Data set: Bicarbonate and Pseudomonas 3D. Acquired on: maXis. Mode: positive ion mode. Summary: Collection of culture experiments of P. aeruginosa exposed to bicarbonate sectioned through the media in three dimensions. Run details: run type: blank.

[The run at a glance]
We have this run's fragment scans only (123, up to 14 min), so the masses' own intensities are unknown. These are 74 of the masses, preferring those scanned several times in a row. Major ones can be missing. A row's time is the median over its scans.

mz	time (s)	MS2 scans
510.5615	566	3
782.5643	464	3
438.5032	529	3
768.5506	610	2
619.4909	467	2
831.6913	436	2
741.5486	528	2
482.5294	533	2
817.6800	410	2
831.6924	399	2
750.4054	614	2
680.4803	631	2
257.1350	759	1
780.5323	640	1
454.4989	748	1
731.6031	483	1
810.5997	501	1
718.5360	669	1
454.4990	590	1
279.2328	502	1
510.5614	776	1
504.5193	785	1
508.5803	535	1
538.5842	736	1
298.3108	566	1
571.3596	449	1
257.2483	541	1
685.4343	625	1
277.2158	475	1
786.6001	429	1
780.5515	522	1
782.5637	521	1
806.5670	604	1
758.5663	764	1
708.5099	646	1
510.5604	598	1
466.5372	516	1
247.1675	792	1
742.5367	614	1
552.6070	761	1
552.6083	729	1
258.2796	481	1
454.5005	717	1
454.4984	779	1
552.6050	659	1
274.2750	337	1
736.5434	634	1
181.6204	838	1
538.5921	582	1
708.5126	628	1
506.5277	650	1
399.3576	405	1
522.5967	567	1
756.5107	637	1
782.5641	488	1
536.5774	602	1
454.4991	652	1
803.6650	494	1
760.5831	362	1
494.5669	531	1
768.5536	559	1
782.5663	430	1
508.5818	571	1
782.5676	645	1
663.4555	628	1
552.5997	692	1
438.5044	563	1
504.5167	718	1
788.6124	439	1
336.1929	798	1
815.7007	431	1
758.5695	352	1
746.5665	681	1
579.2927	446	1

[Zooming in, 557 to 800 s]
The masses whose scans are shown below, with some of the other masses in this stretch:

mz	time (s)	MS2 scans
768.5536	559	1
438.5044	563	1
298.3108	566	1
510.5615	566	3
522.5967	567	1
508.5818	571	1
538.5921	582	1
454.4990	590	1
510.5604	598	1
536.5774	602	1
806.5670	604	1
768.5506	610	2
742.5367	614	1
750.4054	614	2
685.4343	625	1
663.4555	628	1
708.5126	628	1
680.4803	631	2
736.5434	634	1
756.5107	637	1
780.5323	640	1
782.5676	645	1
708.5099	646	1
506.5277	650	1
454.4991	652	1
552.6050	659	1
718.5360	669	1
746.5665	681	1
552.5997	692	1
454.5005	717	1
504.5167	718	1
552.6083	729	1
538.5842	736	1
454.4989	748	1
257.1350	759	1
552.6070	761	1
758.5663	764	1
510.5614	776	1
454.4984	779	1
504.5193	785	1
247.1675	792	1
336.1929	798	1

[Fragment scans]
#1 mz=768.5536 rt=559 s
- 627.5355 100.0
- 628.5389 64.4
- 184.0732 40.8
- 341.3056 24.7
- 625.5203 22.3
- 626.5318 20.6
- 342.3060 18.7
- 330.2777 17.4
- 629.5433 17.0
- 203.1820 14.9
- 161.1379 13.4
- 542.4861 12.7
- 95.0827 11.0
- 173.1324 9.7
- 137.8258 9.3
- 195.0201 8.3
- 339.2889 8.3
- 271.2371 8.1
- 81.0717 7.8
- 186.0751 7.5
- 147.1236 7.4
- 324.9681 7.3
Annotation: Composition C43H79NO8P+; not identified further. Likely class: Glycerophospholipids.
Peaks:
- 173.1324 C13H17+
- 195.0201 C9H8O3P+
- 330.2777 C22H36NO+
- 339.2889 C21H39O3+
- 341.3056 C21H41O3+
- 627.5355 C41H71O4+
- 628.5389 C37H75NO4P+

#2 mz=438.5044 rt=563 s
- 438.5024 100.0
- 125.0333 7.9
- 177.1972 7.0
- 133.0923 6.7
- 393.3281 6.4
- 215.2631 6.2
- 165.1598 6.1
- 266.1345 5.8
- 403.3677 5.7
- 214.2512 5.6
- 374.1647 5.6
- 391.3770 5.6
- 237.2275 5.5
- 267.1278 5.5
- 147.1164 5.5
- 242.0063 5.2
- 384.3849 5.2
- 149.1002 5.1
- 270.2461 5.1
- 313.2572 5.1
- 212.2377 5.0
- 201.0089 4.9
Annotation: Tentative composition C30H64N+. This scan alone may not settle the call.

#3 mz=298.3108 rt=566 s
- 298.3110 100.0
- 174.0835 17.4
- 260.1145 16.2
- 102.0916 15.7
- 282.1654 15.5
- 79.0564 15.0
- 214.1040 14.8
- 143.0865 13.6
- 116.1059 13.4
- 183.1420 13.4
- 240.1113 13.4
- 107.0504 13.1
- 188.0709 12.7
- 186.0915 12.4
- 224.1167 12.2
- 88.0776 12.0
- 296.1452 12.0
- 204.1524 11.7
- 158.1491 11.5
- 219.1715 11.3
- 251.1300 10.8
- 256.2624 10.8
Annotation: Tentative composition C19H40NO+. Much of the strong signal is not assigned to this ion.

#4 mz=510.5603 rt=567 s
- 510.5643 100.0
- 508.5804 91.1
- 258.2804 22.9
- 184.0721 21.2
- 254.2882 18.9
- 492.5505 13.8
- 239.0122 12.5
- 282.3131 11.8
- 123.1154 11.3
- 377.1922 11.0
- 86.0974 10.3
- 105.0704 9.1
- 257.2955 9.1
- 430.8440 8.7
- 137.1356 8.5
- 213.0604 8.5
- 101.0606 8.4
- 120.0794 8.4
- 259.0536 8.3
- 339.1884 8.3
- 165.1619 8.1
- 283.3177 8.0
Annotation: Tentative composition C34H72NO+. This scan alone may not settle the call.

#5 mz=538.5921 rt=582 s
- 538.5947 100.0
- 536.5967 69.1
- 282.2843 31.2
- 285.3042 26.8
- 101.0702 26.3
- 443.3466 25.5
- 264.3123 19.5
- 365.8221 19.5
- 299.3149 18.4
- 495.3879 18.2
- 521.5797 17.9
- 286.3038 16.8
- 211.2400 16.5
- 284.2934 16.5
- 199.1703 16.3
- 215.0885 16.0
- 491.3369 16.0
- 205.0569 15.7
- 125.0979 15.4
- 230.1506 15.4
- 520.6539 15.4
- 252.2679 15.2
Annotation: Tentative composition C36H76NO+. Much of the strong signal is not assigned to this ion.

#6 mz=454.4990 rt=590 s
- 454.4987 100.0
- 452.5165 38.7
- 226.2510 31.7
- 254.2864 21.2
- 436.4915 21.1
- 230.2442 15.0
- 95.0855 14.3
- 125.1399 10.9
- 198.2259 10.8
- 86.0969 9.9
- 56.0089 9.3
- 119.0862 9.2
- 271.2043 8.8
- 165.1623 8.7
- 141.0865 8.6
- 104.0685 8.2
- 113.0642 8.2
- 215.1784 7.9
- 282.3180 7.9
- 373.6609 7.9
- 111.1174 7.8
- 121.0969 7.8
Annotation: Tentative composition C30H64NO+. This scan alone may not settle the call.

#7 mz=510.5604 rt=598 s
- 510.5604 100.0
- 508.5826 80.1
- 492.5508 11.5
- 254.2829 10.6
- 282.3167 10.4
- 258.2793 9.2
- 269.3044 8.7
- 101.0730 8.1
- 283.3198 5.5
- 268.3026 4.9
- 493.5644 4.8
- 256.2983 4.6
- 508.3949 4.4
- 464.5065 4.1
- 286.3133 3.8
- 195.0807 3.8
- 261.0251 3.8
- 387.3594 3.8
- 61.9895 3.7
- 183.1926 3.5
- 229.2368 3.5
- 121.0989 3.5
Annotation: Tentative composition C34H72NO+. This scan alone may not settle the call.

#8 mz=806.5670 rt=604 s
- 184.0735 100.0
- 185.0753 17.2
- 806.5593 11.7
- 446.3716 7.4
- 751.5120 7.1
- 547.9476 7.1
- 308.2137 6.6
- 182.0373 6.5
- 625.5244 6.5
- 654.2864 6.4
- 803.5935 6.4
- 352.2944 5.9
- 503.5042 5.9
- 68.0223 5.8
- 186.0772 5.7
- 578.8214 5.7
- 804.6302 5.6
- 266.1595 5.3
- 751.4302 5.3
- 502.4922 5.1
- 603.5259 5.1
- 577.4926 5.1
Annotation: Fragments are those of a phosphatidylcholine. Mass fits PC 38:6, C46H80NO8P, as [M+H]+.
Peaks:
- 352.2944 C18H43NO3P+
- 446.3716 C25H53NO3P+
- 806.5593 C46H81NO8P+ (precursor)

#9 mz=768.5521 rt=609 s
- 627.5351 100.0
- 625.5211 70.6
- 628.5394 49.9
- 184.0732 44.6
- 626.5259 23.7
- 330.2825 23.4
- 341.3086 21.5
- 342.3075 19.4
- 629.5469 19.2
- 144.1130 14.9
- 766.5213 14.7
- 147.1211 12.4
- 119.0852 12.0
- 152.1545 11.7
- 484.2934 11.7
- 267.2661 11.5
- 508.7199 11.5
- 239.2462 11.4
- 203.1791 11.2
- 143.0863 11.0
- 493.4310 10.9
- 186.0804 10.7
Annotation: Composition C43H79NO8P+; not identified further. Likely class: Glycerophospholipids.
Peaks:
- 119.0852 C9H11+
- 143.0863 C11H11+
- 203.1791 C15H23+
- 267.2661 C18H35O+
- 341.3086 C24H39N+•
- 493.4310 C34H55NO+•
- 625.5211 C41H69O4+
- 627.5351 C41H71O4+
- 629.5469 C41H73O4+

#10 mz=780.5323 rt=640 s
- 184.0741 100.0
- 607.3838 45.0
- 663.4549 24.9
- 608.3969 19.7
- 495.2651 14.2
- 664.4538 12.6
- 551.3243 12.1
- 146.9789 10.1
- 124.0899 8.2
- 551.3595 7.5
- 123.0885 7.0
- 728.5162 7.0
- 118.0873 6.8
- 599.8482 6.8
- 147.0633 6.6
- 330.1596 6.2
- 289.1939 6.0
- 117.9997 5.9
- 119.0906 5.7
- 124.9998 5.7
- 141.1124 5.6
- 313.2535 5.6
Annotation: Small ions: 118.0873 C5H12NO2+.

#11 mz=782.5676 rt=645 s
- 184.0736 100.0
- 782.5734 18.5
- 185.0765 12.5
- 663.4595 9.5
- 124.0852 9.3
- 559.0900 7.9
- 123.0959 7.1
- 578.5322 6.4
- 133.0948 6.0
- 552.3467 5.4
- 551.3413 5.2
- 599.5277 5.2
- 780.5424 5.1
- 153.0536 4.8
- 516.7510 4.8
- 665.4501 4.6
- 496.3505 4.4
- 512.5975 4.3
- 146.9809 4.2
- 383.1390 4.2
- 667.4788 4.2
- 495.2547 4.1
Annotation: Probably PC 36:4, C44H80NO8P, as [M+H]+.
Peaks:
- 153.0536 C8H9O3+
- 383.1390 C22H24O4P+
- 552.3467 C30H51NO6P+
- 578.5322 C40H68NO+
- 665.4501 C38H66O7P+
- 782.5734 C44H81NO8P+ (precursor)

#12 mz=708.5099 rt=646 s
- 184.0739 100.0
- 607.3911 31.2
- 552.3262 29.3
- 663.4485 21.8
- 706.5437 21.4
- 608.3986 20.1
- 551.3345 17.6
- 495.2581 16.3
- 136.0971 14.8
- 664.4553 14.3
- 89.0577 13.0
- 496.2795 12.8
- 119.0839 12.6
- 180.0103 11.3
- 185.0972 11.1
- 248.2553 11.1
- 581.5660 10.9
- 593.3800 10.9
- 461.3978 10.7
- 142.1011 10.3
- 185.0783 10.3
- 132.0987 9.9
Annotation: Mass differences fit C2H7N to 663.4485. Small ions: 136.0971 C5H14NO3+.

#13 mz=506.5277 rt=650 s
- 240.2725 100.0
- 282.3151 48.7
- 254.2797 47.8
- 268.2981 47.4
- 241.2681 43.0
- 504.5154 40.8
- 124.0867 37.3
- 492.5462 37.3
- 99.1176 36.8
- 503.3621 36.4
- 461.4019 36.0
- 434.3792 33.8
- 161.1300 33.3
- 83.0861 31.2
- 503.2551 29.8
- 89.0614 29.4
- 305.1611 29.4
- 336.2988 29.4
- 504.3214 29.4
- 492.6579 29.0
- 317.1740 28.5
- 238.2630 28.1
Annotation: Small ions: 99.1176 C7H15+, 83.0861 C6H11+.

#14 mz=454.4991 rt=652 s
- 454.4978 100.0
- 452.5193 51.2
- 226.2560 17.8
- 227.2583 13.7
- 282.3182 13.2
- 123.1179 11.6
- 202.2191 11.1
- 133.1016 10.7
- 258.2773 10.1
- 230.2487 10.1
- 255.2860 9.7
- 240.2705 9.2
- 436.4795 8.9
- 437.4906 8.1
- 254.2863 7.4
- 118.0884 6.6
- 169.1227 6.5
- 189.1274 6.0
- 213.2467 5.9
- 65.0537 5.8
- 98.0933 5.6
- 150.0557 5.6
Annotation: Small ions: 133.1016 C10H13+.

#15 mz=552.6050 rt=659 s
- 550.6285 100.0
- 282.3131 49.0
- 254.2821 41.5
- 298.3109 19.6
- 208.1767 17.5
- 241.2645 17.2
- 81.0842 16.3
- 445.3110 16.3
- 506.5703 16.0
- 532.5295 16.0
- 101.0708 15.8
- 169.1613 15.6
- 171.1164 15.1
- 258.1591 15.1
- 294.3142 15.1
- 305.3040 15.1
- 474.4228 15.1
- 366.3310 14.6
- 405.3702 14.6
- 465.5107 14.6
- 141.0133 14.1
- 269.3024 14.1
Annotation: Small ions: 171.1164 C13H15+, 101.0708 C4H9N2O+.

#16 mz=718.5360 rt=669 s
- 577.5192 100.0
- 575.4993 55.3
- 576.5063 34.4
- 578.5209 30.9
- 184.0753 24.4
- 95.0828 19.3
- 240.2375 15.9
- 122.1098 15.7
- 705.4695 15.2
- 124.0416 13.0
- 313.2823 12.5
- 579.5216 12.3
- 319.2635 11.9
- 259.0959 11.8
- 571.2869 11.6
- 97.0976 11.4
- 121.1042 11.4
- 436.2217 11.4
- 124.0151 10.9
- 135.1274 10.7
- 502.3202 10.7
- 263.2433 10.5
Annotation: Composition C39H77NO8P+; not identified further.
Peaks:
- 124.0151 C2H7NO3P+
- 259.0959 C15H15O4+
- 319.2635 C21H35O2+
- 575.4993 C37H67O4+
- 576.5063 C33H71NO4P+
- 577.5192 C37H69O4+

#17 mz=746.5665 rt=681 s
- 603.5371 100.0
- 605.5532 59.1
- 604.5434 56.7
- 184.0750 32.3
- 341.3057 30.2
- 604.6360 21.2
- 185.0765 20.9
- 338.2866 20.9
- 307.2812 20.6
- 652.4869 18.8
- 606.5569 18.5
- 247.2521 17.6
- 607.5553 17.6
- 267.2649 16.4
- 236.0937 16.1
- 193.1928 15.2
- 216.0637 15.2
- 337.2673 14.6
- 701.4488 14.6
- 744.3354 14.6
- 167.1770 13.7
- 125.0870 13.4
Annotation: Tentative composition C41H81NO8P+.
Peaks:
- 341.3057 C21H41O3+
- 603.5371 C39H71O4+
- 604.5434 C35H75NO4P+
- 605.5532 C39H73O4+
- 652.4869 C34H71NO8P+

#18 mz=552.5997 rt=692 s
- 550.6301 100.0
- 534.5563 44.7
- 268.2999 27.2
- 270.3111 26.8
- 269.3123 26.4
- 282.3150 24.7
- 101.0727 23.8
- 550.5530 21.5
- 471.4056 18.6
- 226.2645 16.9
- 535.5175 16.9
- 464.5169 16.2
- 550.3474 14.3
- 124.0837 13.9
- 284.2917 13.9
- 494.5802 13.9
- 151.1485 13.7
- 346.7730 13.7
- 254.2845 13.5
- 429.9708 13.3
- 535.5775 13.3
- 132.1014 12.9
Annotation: Small ions: 151.1485 C11H19+.

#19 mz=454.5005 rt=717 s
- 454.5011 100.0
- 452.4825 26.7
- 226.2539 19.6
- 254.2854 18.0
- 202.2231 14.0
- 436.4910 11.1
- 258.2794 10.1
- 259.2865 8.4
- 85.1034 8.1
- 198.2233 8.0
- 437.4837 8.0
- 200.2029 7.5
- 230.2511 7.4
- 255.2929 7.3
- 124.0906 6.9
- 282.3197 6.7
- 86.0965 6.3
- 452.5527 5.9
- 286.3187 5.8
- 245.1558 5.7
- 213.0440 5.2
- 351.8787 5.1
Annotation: Tentative composition C30H64NO+. This scan alone may not settle the call.

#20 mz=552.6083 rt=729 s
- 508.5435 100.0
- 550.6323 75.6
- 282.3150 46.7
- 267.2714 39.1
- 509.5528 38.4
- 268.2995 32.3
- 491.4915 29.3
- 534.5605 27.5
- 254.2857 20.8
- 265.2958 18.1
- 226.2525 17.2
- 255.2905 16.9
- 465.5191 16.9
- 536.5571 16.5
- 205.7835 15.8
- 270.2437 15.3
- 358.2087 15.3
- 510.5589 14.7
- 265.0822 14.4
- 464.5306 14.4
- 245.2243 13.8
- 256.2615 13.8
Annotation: Tentative composition C37H78NO+.

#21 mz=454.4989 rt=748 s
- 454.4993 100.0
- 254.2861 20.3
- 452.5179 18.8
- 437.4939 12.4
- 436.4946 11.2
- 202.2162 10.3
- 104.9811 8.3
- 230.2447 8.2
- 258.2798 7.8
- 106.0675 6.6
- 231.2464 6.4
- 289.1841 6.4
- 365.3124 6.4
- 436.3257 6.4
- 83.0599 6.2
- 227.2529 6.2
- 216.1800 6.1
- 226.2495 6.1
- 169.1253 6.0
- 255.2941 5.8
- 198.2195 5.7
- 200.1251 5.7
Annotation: Tentative composition C30H64NO+.

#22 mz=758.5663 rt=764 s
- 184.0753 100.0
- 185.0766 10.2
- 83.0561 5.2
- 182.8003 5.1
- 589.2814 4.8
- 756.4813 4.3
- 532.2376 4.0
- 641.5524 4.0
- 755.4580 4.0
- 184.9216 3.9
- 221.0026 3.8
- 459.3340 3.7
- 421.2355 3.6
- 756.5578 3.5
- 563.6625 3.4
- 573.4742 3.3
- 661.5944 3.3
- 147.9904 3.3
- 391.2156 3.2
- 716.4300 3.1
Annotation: Ion C42H81NO8P+, likely [M+H]+ of C42H80NO8P; structure open. Likely class: Glycerophospholipids.

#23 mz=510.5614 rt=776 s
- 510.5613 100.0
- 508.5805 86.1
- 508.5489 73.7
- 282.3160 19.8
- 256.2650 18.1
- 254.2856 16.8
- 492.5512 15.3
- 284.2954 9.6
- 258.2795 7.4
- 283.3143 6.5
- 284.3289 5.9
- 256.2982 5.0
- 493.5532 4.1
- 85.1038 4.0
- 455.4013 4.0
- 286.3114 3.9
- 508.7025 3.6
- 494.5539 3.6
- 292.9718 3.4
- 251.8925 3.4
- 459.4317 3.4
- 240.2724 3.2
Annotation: Composition C34H72NO+; not identified further. This scan alone may not settle the call.

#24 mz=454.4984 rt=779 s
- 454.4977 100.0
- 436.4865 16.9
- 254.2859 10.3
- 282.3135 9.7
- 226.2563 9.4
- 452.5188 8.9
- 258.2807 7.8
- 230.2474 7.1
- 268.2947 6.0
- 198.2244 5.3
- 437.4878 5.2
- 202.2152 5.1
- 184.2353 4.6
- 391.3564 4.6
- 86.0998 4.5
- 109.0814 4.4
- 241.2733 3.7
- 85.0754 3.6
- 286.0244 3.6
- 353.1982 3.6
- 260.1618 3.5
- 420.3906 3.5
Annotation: Tentative composition C30H64NO+.

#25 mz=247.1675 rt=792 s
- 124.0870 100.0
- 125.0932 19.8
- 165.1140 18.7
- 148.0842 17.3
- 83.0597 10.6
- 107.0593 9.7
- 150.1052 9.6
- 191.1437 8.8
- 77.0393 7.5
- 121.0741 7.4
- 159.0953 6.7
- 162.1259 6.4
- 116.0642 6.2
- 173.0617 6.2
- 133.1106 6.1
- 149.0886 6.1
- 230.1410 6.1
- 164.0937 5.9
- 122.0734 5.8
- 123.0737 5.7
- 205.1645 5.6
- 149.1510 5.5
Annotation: Tentative composition C12H19N6+. This spectrum alone may not be enough to confirm it.
Peaks:
- 77.0393 C6H5+
- 83.0597 C4H7N2+
- 107.0593 C6H7N2+
- 124.0870 C6H10N3+
- 164.0937 C7H10N5+
- 165.1140 C8H13N4+
- 230.1410 C12H16N5+

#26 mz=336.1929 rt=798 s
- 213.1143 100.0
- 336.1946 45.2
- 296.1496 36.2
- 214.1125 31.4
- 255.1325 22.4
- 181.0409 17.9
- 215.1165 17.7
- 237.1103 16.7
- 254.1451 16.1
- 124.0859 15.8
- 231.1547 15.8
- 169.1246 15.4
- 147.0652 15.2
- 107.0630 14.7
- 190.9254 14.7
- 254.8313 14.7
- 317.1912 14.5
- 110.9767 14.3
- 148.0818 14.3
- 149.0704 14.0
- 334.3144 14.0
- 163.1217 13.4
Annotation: Tentative composition C18H22N7+. Much of the strong signal is not assigned to this ion.

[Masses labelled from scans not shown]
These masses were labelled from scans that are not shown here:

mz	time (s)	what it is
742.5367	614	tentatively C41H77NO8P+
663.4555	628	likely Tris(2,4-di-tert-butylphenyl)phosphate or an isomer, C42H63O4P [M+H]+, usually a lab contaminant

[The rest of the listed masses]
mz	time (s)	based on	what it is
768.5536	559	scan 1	C43H79NO8P+
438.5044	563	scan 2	tentatively C30H64N+
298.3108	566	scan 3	tentatively C19H40NO+ (the spectrum may be mixed)
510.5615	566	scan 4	tentatively C34H72NO+
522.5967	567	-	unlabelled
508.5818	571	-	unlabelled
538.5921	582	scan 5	tentatively C36H76NO+ (the spectrum may be mixed)
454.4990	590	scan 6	tentatively C30H64NO+
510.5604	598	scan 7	tentatively C34H72NO+
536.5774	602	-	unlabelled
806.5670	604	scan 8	PC 38:6, C46H80NO8P [M+H]+
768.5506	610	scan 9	C43H79NO8P+
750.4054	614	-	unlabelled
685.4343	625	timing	probably [M+Na]+ of the molecule that gives 663.4555 (likely Tris(2,4-di-tert-butylphenyl)phosphate or an isomer), usually a lab contaminant
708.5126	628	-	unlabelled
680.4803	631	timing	probably [M+NH4]+ of the molecule that gives 663.4555 (likely Tris(2,4-di-tert-butylphenyl)phosphate or an isomer), usually a lab contaminant
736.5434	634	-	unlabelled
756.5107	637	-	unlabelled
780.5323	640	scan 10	unlabelled
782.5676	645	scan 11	likely PC 36:4, C44H80NO8P [M+H]+
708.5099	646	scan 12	unlabelled
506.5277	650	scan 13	unlabelled
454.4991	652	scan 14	unlabelled
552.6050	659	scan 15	unlabelled
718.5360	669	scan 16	C39H77NO8P+
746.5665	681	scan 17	tentatively C41H81NO8P+
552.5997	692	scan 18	unlabelled
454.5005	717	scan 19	tentatively C30H64NO+
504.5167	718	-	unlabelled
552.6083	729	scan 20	tentatively C37H78NO+
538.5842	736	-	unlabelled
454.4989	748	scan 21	tentatively C30H64NO+
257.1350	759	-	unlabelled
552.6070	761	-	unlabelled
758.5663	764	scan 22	probably C42H80NO8P [M+H]+
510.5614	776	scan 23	probably C34H72NO+
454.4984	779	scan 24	tentatively C30H64NO+
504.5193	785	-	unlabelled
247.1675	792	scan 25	tentatively C12H19N6+
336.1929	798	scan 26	tentatively C18H22N7+ (the spectrum may be mixed)

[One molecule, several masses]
- At 628 s, 3 masses probably come from one molecule, likely Tris(2,4-di-tert-butylphenyl)phosphate or an isomer (C42H63O4P), usually a lab contaminant: 663.4555 [M+H]+, 685.4343 [M+Na]+ and 680.4803 [M+NH4]+.